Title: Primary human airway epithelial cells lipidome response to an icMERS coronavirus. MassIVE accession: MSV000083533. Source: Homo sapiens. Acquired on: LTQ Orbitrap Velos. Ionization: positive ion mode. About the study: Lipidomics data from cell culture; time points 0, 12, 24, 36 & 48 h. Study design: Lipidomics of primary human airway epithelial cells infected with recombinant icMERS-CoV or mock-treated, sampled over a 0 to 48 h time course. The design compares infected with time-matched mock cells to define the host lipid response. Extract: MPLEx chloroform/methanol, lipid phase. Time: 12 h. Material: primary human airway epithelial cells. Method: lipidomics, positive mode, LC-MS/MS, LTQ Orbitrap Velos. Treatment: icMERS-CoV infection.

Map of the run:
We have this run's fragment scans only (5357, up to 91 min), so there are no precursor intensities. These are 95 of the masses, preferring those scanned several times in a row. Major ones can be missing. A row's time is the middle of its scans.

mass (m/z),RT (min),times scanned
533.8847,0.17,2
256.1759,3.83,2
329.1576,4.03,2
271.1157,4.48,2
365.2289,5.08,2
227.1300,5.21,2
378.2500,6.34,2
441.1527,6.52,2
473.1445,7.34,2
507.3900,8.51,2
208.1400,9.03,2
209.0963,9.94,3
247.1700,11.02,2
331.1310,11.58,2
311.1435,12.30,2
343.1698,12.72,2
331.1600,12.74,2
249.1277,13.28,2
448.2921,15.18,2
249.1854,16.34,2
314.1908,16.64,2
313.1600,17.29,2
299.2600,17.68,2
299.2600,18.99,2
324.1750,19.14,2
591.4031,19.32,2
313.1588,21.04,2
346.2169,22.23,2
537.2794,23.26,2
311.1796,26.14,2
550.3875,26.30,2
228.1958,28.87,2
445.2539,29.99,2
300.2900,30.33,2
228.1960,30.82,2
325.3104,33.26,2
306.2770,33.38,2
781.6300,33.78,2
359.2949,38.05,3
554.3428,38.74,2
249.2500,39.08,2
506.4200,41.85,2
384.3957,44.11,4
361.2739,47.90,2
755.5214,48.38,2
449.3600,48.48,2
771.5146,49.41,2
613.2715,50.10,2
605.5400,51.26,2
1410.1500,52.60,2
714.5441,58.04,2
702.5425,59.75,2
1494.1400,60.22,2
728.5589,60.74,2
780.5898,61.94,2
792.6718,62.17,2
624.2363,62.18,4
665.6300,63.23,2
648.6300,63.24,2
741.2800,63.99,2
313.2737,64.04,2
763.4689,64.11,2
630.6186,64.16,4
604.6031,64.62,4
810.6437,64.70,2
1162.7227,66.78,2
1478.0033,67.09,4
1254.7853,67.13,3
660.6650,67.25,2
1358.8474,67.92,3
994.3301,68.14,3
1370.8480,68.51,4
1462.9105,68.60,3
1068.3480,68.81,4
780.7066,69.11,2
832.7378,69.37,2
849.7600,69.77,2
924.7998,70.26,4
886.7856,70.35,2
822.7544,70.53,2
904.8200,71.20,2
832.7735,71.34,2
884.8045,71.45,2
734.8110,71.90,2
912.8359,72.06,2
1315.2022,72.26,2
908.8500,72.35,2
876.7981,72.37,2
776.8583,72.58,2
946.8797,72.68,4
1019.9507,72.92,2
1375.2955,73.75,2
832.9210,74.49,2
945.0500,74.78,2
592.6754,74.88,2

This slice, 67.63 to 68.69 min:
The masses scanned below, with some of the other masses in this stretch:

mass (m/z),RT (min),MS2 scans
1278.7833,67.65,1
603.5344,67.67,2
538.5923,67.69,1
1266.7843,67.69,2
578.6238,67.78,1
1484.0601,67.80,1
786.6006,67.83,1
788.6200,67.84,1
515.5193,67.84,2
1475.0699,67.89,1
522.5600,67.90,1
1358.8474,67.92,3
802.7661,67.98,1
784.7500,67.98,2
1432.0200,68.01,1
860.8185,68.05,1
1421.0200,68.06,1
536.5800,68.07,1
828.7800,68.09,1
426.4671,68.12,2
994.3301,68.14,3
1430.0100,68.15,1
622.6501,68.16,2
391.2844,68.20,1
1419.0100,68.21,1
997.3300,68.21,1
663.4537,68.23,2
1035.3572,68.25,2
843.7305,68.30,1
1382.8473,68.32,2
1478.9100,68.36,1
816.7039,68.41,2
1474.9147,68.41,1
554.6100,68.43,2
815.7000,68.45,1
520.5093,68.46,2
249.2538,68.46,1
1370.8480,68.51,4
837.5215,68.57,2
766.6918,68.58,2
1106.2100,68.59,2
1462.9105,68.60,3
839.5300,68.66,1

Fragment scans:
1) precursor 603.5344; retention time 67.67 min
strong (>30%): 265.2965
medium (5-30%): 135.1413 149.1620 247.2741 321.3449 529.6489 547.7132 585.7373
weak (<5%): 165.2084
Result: The ion is C39H71O4+. A better scan would help confirm this.

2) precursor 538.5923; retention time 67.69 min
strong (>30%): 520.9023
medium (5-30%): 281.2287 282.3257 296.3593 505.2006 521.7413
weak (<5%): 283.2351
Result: Ion formula probably C36H76NO+.

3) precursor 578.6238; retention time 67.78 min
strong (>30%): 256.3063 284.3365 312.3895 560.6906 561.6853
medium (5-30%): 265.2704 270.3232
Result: Ion formula probably C39H80NO+. A better scan would help confirm this.

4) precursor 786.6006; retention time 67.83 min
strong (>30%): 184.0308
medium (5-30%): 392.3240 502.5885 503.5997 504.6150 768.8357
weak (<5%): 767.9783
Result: Ion formula probably C44H85NO8P+. Confidence 0.78. Class: Glycerophospholipids.

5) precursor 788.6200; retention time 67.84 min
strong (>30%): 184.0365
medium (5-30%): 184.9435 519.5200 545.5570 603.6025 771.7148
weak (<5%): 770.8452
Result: Ion formula probably C44H87NO8P+. A better scan would help confirm this. Confidence 0.63.
Annotated peaks: 184.0365 C4H11NO5P+

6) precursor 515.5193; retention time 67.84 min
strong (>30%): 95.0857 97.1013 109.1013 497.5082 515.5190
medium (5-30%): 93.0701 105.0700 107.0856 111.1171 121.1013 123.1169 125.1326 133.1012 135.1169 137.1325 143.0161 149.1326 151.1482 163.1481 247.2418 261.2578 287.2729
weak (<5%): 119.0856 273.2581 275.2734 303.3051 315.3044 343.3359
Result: Ion formula probably C36H67O+. Confidence 0.79.
Annotated peaks: 93.0701 C7H9+; 95.0857 C7H11+; 97.1013 C7H13+; 105.0700 C8H9+; 107.0856 C8H11+; 109.1013 C8H13+; 111.1171 C8H15+; 119.0856 C9H11+; 121.1013 C9H13+; 123.1169 C9H15+; 125.1326 C9H17+; 133.1012 C10H13+; 135.1169 C10H15+; 137.1325 C10H17+; 149.1326 C11H17+; 151.1482 C11H19+; 163.1481 C12H19+; 247.2418 C18H31+; 261.2578 C19H33+; 273.2581 C20H33+; 275.2734 C20H35+; 287.2729 C21H35+; 303.3051 C22H39+; 315.3044 C23H39+; 343.3359 C25H43+; 497.5082 C36H65+ loss of H2O; 515.5190 C36H67O+ (precursor)

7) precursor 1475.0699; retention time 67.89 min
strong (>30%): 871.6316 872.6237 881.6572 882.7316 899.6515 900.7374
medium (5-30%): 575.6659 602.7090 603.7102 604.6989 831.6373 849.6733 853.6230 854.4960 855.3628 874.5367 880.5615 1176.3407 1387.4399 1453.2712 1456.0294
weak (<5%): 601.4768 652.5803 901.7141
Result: Ion formula probably C81H154NO17P2+. Much of the strong signal is not assigned to this ion.

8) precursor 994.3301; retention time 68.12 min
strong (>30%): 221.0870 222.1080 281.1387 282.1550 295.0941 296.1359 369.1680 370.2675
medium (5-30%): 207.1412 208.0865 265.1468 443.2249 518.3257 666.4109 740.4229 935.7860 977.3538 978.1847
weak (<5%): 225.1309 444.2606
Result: Reads as siloxane background ion. A better scan would help confirm this. Confidence 0.93.

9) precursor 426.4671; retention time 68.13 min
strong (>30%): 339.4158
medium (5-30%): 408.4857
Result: Ion formula probably C28H60NO+. Much of the strong signal is not assigned to this ion.

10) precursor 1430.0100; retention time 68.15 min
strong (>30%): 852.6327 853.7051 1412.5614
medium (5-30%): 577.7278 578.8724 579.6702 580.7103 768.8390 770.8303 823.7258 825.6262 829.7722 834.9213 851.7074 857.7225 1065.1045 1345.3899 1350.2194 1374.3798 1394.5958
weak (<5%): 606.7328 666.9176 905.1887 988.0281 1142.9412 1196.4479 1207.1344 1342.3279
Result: Ion formula probably C79H147O17P2+. This ion alone may not settle the call. Much of the strong signal is not assigned to this ion.

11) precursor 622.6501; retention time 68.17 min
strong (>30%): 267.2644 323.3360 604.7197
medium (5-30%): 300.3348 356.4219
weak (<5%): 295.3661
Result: Ion formula probably C41H84NO2+. A better scan would help confirm this. Much of the strong signal is not assigned to this ion.

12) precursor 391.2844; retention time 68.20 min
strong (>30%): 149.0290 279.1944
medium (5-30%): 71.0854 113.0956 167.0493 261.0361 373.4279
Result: Ion C24H39O4+, likely [M+H]+ of C24H38O4; structure open. Confidence 0.74. Class: Phenol esters.
Structure candidates for C24H38O4 [M+H]+, most likely first: Dioctyl Phthalate, CCCCCCCCOC(=O)c1ccccc1C(=O)OCCCCCCCC, p=0.13; (4-butyl-2-heptanoyloxyphenyl) heptanoate, CCCCCCC(=O)Oc1ccc(CCCC)cc1OC(=O)CCCCCC, p=0.04; (3-butyl-2-heptanoyloxyphenyl) heptanoate, CCCCCCC(=O)Oc1cccc(CCCC)c1OC(=O)CCCCCC, p=0.03; something else, p=0.80
Annotated peaks: 71.0854 C5H11+; 113.0956 C7H13O+; 167.0493 C12H7O+; 279.1944 C17H27O3+

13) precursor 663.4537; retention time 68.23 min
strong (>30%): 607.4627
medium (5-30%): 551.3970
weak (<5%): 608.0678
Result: [M+H]+ of C42H63O4P, probably Tris(2,4-di-tert-butylphenyl)phosphate, CC(C)(C)c1ccc(OP(=O)(Oc2ccc(C(C)(C)C)cc2C(C)(C)C)Oc2ccc(C(C)(C)C)cc2C(C)(C)C)c(C(C)(C)C)c1. A better scan would help confirm this. Confidence 0.74.
Structure candidates for C42H63O4P [M+H]+, most likely first: Tris(2,4-di-tert-butylphenyl)phosphate, CC(C)(C)c1ccc(OP(=O)(Oc2ccc(C(C)(C)C)cc2C(C)(C)C)Oc2ccc(C(C)(C)C)cc2C(C)(C)C)c(C(C)(C)C)c1, p=0.74; tris(3,5-ditert-butylphenyl) phosphate, CC(C)(C)c1cc(OP(=O)(Oc2cc(C(C)(C)C)cc(C(C)(C)C)c2)Oc2cc(C(C)(C)C)cc(C(C)(C)C)c2)cc(C(C)(C)C)c1, p=0.04; something else, p=0.22

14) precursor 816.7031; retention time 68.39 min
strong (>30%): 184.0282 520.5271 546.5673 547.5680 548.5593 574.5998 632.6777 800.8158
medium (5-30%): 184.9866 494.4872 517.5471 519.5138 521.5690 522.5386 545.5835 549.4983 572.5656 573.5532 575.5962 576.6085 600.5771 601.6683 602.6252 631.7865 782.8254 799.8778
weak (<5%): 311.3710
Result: Ion formula probably C47H96N2O6P+. What was isolated is the M+1 isotope of that ion.

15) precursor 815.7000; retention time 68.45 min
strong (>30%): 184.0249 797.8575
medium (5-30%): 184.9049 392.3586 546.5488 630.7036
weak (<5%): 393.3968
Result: Ion formula probably C47H96N2O6P+.

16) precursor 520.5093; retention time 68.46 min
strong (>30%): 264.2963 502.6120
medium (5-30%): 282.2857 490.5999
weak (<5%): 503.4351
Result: Ion formula probably C34H66NO2+. Much of the strong signal is not assigned to this ion.

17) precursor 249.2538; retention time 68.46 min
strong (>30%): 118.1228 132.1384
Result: Low-mass fragments fit 132.1384 C7H18NO+, 118.1228 C6H16NO+.

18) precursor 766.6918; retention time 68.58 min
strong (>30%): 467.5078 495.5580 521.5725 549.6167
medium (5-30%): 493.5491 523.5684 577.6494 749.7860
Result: Ion formula probably C47H92NO6+.

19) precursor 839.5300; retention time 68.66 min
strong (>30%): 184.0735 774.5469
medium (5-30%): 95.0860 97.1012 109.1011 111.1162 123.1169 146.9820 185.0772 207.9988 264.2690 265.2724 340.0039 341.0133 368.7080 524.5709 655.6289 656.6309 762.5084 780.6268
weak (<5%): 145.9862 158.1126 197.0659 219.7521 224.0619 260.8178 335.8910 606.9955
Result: Low-mass fragments fit 123.1169 C9H15+, 111.1162 C8H15+, 109.1011 C8H13+, 97.1012 C7H13+, 95.0860 C7H11+.

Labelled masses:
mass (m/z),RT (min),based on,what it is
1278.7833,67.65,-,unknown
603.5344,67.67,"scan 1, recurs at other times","probably C39H71O4+ (perhaps background, or a peak's tail)"
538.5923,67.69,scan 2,tentatively C36H76NO+
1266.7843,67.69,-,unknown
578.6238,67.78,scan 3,tentatively C39H80NO+
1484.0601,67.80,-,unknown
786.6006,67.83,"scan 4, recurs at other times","tentatively C44H85NO8P+ (perhaps background, or a peak's tail)"
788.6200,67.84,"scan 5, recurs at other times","tentatively C44H87NO8P+ (perhaps background, or a peak's tail)"
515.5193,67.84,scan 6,tentatively C36H67O+
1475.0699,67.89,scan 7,tentatively C81H154NO17P2+ (the spectrum may be mixed)
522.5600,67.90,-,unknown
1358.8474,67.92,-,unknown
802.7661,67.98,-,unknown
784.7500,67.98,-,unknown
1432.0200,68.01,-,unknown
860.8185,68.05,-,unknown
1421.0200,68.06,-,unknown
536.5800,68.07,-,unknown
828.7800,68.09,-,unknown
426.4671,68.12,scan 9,tentatively C28H60NO+ (the spectrum may be mixed)
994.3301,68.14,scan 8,probably a siloxane background ion
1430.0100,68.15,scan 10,tentatively C79H147O17P2+ (the spectrum may be mixed)
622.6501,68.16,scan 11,tentatively C41H84NO2+ (the spectrum may be mixed)
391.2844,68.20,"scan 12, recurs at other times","probably C24H38O4 [M+H]+ (perhaps background, or a peak's tail)"
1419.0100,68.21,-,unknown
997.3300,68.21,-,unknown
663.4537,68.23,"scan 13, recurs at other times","likely Tris(2,4-di-tert-butylphenyl)phosphate, C42H63O4P [M+H]+, usually a lab contaminant (perhaps background, or a peak's tail)"
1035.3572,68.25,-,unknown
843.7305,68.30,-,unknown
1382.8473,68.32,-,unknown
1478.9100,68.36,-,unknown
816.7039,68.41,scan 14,perhaps an isotope peak of C47H96N2O6P+
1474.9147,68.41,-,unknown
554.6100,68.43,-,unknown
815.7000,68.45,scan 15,tentatively C47H96N2O6P+
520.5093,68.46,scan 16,tentatively C34H66NO2+ (the spectrum may be mixed)
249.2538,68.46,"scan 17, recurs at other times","unknown (perhaps background, or a peak's tail)"
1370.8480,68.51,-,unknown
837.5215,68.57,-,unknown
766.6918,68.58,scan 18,tentatively C47H92NO6+
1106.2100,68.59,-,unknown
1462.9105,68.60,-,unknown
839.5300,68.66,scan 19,unknown